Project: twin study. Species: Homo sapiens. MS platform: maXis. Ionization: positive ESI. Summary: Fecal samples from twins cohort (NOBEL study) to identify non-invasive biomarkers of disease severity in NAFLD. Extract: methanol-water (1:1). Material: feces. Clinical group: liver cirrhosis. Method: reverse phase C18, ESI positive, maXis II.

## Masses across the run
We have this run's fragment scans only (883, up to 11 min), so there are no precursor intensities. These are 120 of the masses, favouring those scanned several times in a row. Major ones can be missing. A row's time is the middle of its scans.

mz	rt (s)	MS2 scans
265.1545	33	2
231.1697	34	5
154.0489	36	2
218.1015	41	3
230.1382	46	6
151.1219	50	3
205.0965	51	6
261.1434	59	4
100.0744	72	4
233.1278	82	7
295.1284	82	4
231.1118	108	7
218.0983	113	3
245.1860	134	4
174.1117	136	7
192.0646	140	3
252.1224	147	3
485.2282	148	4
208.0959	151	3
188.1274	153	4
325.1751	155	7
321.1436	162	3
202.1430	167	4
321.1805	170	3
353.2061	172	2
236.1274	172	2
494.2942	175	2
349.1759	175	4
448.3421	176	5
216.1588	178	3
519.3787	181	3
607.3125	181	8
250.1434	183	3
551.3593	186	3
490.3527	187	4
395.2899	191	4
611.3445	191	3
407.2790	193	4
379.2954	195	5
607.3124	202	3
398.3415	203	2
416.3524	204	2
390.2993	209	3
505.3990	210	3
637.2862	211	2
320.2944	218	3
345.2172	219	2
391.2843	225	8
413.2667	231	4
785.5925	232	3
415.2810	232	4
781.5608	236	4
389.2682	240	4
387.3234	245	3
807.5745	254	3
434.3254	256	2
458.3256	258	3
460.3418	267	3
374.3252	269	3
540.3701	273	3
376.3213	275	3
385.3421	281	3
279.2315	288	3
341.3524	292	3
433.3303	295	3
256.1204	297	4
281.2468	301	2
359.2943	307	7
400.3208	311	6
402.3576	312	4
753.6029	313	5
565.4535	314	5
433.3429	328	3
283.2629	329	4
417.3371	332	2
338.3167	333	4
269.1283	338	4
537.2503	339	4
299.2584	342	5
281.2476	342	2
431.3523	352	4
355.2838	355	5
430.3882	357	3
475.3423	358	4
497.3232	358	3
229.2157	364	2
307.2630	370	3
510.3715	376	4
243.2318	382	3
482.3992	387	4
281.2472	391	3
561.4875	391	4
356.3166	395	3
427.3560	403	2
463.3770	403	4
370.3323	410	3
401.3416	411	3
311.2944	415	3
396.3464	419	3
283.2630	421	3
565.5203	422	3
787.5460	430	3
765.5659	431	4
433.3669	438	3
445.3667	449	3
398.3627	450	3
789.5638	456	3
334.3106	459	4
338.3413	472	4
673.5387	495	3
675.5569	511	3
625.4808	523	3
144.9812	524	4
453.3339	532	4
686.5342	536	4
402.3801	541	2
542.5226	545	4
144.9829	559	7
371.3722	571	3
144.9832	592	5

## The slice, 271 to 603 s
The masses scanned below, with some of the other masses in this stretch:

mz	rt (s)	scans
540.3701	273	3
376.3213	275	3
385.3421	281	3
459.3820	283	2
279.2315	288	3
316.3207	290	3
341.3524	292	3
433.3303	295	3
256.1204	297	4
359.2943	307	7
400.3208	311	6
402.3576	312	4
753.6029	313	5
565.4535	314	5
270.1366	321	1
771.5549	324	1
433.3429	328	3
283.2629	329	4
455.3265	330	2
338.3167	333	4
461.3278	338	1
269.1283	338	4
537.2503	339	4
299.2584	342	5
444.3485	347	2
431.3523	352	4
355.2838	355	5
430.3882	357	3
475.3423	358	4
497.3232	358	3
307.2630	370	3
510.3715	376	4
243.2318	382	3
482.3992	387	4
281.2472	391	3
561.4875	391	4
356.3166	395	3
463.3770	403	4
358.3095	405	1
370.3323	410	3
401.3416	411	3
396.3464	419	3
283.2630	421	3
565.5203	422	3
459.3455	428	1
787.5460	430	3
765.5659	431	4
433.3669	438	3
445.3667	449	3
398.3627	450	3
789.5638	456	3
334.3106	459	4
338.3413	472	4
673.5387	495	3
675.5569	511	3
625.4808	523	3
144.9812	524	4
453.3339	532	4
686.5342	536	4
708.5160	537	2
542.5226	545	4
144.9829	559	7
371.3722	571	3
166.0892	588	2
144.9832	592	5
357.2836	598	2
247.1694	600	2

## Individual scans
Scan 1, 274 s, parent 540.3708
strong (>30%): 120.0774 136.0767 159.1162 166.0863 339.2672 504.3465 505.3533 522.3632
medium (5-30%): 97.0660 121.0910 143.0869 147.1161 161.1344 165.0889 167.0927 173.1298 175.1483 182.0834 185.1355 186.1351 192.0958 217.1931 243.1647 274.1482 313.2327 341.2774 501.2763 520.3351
Tentative composition C30H54NO5S+.

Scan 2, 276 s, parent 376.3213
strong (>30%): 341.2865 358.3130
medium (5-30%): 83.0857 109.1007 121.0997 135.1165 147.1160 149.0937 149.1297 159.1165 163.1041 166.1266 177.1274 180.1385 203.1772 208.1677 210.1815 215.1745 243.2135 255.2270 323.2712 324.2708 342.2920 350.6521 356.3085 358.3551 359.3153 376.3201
The ion is C24H42NO2+. A better scan would help confirm this.

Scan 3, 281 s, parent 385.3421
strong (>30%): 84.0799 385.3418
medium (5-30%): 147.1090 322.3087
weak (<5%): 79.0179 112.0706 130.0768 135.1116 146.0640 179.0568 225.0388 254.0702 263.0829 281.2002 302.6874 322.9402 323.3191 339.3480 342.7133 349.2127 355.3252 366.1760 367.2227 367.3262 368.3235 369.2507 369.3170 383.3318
Likely formula C22H44N2O3 ([M+H]+, ion C22H45N2O3+).
Peak formulas, by exact mass: 385.3418 = precursor; 322.3087 = C21H40NO+; 84.0799 = C5H10N+; 79.0179 = C5H3O+
Possible structures for C22H44N2O3 [M+H]+ (probability): 2-amino-6-(hexadecanoylamino)hexanoic acid, CCCCCCCCCCCCCCCC(=O)NCCCCC(N)C(=O)O, p=0.06; Lys-C16:0, CCCCCCCCCCCCCCCC(=O)NC(CCCCN)C(=O)O, p=0.04; other, p=0.90

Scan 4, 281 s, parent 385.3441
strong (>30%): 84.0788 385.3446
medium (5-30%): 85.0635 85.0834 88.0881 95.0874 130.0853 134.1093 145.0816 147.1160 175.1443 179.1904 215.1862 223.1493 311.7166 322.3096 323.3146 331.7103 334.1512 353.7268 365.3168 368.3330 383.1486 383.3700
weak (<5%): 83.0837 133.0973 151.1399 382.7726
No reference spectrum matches. No confident formula. Fragments with one fitting formula: 147.1160 C11H15+.

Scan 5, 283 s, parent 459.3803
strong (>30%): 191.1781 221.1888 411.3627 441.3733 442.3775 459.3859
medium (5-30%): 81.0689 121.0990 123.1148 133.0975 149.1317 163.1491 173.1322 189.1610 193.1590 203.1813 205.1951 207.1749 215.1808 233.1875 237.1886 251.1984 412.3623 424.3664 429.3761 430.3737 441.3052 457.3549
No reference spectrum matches. No confident formula. Fragments with one fitting formula: 173.1322 C13H17+, 149.1317 C11H17+, 81.0689 C6H9+.

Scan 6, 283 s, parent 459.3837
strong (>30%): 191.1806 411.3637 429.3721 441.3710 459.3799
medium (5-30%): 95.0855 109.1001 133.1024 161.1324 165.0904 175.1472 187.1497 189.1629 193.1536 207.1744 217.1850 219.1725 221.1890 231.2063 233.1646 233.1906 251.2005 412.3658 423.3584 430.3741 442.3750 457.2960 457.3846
Tentative composition C30H51O3+.

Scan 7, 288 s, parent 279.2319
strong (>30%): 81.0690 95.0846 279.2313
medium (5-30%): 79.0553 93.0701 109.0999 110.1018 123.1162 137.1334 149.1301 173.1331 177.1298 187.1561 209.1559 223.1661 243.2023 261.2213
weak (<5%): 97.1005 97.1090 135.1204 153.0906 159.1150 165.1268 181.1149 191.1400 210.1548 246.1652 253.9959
The ion is C18H31O2+. A better scan would help confirm this.
Peak formulas, by exact mass: 279.2313 = precursor; 165.1268 = C11H17O+; 153.0906 = C9H13O2+; 123.1162 = C9H15+; 109.0999 = C8H13+; 97.1005 = C7H13+; 95.0846 = C7H11+; 93.0701 = C7H9+; 81.0690 = C6H9+

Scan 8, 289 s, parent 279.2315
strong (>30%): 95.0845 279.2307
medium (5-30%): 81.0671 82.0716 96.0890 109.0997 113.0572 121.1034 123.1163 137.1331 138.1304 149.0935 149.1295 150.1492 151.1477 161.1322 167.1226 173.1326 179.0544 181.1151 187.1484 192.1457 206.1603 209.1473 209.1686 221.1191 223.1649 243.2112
The ion is C18H31O2+.

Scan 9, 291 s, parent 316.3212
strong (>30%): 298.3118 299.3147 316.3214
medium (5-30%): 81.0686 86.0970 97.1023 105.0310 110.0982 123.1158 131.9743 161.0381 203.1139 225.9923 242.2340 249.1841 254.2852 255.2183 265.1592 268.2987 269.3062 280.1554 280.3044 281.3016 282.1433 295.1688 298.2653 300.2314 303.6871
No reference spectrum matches. No confident formula. Fragments with one fitting formula: 81.0686 C6H9+.

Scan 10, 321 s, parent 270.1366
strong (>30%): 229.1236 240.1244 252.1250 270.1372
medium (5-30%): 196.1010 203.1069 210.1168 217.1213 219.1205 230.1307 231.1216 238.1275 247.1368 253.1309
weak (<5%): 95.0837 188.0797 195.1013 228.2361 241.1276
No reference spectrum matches. No confident formula. Mass differences fit H2O to 252.1250, CH2O to 240.1244.

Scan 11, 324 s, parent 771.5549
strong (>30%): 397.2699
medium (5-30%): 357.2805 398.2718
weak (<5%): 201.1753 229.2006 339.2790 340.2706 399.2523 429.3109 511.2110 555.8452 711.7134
Tentative composition C48H76NaO6+. This ion alone may not settle the call.

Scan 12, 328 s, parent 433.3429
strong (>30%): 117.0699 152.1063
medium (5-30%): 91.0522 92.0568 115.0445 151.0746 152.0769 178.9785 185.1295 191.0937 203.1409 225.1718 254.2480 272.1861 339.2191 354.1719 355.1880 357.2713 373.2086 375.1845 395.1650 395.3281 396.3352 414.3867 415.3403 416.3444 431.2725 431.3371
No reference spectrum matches. Tentative formulas, best first: C26H45N2O3+ 0.13. Fragments with one fitting formula: 152.1063 C9H14NO+, 117.0699 C9H9+.

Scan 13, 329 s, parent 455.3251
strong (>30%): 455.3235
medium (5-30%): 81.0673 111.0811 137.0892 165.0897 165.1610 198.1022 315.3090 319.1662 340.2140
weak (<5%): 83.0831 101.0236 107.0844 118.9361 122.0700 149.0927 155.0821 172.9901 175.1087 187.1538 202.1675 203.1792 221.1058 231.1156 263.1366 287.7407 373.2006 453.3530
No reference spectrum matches. No confident formula. Fragments with one fitting formula: 122.0700 C6H8N3+, 107.0844 C8H11+.

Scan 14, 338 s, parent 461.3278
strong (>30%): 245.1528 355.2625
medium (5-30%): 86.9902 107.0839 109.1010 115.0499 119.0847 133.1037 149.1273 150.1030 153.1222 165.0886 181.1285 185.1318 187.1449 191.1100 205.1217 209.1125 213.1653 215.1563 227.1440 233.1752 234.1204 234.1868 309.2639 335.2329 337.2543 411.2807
Tentative composition C28H45O5+. A better scan would help confirm this.

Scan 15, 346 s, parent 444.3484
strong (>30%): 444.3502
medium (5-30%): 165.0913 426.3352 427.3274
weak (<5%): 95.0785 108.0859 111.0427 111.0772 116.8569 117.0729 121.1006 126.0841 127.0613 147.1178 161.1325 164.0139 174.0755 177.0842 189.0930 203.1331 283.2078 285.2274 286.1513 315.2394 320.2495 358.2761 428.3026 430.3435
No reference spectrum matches. No confident formula. Mass differences fit H2O to 426.3352. Fragments with one fitting formula: 121.1006 C9H13+.

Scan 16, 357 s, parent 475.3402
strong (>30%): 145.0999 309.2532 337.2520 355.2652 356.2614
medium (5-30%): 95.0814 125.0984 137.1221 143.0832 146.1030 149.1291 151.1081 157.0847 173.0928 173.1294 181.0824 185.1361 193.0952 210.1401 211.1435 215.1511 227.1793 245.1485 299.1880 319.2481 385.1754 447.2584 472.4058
Tentative composition C29H47O5+. Some main peaks are unassigned, so the spectrum may be mixed.

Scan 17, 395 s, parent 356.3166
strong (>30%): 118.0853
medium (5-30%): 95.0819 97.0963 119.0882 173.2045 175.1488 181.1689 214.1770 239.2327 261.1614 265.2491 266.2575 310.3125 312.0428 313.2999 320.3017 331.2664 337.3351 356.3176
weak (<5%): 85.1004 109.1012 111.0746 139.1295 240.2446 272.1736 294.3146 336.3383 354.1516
The ion is C21H42NO3+.
Peak formulas, by exact mass: 356.3176 = precursor; 294.3146 = C20H40N+; 118.0853 = C5H12NO2+; 109.1012 = C8H13+; 85.1004 = C6H13+

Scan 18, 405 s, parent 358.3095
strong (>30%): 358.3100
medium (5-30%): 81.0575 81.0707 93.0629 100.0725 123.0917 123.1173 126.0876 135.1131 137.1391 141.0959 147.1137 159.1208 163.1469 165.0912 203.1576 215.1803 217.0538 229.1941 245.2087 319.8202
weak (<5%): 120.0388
Tentative composition C24H40NO+. This ion alone may not settle the call.

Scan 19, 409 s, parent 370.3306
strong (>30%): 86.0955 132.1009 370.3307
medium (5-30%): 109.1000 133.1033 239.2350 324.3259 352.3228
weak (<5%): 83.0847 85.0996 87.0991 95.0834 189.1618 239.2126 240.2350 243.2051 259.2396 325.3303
Likely formula C22H43NO3 ([M+H]+, ion C22H44NO3+). Class: Carboxylic acids and derivatives.
Peak formulas, by exact mass: 370.3307 = precursor; 239.2350 = C16H31O+; 189.1618 = C14H21+; 132.1009 = C6H14NO2+; 109.1000 = C8H13+; 86.0955 = C5H12N+
Possible structures for C22H43NO3 [M+H]+ (probability): Leu-C16:0, CCCCCCCCCCCCCCCC(=O)NC(CC(C)C)C(=O)O, p=0.39; N-Palmitoyl isoleucine, CCCCCCCCCCCCCCCC(=O)NC(C(=O)O)C(C)CC, p=0.15; other, p=0.46

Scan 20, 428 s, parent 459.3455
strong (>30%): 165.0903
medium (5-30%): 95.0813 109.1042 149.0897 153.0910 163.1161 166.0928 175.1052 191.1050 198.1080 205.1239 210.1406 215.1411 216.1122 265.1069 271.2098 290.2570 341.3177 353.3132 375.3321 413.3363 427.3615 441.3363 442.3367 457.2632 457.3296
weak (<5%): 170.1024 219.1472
The ion is C29H47O4+.
Peak formulas, by exact mass: 341.3177 = C25H41+; 215.1411 = C15H19O+; 191.1050 = C12H15O2+; 165.0903 = C10H13O2+

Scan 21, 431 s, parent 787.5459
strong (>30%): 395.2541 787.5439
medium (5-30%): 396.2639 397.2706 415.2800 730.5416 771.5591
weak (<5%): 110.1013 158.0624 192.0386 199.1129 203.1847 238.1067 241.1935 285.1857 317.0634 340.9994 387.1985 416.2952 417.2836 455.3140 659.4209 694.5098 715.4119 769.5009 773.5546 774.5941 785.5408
The ion is C48H76NaO7+. This ion alone may not settle the call.
Peak formulas, by exact mass: 787.5439 = precursor; 659.4209 = C40H60NaO6+; 455.3140 = C29H43O4+; 417.2836 = C22H41O7+; 396.2639 = C26H36O3+•; 317.0634 = C16H13O7+; 241.1935 = C18H25+

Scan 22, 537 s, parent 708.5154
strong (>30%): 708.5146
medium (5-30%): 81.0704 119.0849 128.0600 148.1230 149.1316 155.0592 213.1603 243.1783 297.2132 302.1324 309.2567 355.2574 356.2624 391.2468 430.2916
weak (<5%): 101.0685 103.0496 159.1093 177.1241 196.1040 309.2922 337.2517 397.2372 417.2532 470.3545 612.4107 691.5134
Likely formula C42H71NO6 ([M+Na]+, ion C42H71NNaO6+). This ion alone may not settle the call.
Peak formulas, by exact mass: 708.5146 = precursor; 691.5134 = C42H70NNaO5+•; 391.2468 = C23H35O5+; 355.2574 = C22H36NaO2+; 337.2517 = C24H33O+; 309.2567 = C23H33+; 177.1241 = C10H18NaO+; 149.1316 = C11H17+; 148.1230 = C11H16+•; 119.0849 = C9H11+

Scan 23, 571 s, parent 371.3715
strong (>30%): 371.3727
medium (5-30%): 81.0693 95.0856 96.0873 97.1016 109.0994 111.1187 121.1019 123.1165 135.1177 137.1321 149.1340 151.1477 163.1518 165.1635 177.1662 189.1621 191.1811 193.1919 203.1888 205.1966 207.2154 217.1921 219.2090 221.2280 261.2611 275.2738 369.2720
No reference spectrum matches. No confident formula. Fragments with one fitting formula: 151.1477 C11H19+, 137.1321 C10H17+, 123.1165 C9H15+, 95.0856 C7H11+, 81.0693 C6H9+.

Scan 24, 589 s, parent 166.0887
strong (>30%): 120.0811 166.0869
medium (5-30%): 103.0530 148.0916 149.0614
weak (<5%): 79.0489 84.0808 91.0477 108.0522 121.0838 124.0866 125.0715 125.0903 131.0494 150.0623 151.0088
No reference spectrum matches. No confident formula. Mass differences fit NH3 to 149.0614.

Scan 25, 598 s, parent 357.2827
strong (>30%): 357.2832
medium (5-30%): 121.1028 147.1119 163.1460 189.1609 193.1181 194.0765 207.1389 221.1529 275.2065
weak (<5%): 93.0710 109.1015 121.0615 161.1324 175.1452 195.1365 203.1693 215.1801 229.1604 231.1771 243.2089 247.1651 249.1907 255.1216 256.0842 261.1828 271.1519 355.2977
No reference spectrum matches. No confident formula. Fragments with one fitting formula: 147.1119 C6H15N2O2+.

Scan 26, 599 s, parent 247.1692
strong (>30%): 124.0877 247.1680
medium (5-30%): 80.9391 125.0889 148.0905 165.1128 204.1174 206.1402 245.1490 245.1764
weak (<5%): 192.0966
Tentative composition C16H23O2+. A better scan would help confirm this.

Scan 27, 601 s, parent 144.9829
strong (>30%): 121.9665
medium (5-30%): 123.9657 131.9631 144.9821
Reads as inorganic or metal-containing ion.

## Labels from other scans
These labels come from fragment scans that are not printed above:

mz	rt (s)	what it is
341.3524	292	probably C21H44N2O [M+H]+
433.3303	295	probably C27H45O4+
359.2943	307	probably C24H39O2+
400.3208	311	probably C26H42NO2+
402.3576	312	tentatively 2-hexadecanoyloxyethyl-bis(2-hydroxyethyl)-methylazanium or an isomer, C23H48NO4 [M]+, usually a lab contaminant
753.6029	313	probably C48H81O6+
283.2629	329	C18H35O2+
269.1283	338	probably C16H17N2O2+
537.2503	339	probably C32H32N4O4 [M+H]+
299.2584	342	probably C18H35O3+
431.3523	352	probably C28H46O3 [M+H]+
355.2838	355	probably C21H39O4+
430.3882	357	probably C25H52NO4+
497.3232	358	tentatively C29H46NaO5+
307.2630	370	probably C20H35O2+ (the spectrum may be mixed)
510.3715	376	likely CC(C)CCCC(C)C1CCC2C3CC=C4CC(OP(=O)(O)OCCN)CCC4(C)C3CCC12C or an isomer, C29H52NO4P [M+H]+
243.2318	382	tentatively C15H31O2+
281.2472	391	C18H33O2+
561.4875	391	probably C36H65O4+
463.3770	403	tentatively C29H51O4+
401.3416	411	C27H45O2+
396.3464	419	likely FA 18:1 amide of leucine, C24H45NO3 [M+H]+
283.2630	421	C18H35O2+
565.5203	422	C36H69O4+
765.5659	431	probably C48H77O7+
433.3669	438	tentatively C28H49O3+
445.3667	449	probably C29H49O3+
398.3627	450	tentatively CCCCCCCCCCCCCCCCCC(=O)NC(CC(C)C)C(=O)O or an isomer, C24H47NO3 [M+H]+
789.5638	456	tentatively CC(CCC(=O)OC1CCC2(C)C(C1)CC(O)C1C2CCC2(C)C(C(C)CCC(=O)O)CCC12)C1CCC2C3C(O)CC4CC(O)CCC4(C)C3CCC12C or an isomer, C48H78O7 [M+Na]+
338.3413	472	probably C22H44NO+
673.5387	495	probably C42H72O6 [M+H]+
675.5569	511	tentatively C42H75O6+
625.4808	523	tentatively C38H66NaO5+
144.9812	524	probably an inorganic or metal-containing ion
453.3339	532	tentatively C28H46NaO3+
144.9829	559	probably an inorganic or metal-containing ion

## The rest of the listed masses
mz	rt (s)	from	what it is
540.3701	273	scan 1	tentatively C30H54NO5S+
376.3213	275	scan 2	probably C24H42NO2+
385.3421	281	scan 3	probably C22H44N2O3 [M+H]+
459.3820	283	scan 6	tentatively C30H51O3+
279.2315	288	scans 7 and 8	probably C18H31O2+
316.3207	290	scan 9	unknown
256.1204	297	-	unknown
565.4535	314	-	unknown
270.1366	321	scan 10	unknown
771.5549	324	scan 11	tentatively C48H76NaO6+
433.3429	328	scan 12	unknown
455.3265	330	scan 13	unknown
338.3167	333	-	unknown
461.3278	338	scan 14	tentatively C28H45O5+
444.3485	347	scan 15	unknown
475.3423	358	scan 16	tentatively C29H47O5+ (the spectrum may be mixed)
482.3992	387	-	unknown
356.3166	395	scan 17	C21H42NO3+
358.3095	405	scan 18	tentatively C24H40NO+
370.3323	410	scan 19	probably C22H43NO3 [M+H]+
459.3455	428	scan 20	C29H47O4+
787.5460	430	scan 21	probably C48H76NaO7+
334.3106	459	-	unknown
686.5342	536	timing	probably [M+H]+ of the molecule that gives 708.5160 (C42H71NO6)
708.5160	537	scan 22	probably C42H71NO6 [M+Na]+
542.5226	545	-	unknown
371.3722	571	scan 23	unknown
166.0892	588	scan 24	unknown
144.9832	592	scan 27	probably an inorganic or metal-containing ion
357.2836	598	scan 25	unknown
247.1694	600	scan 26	tentatively C16H23O2+

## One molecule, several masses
- At 537 s, 2 masses probably come from one molecule, C42H71NO6: 708.5160 [M+Na]+ and 686.5342 [M+H]+.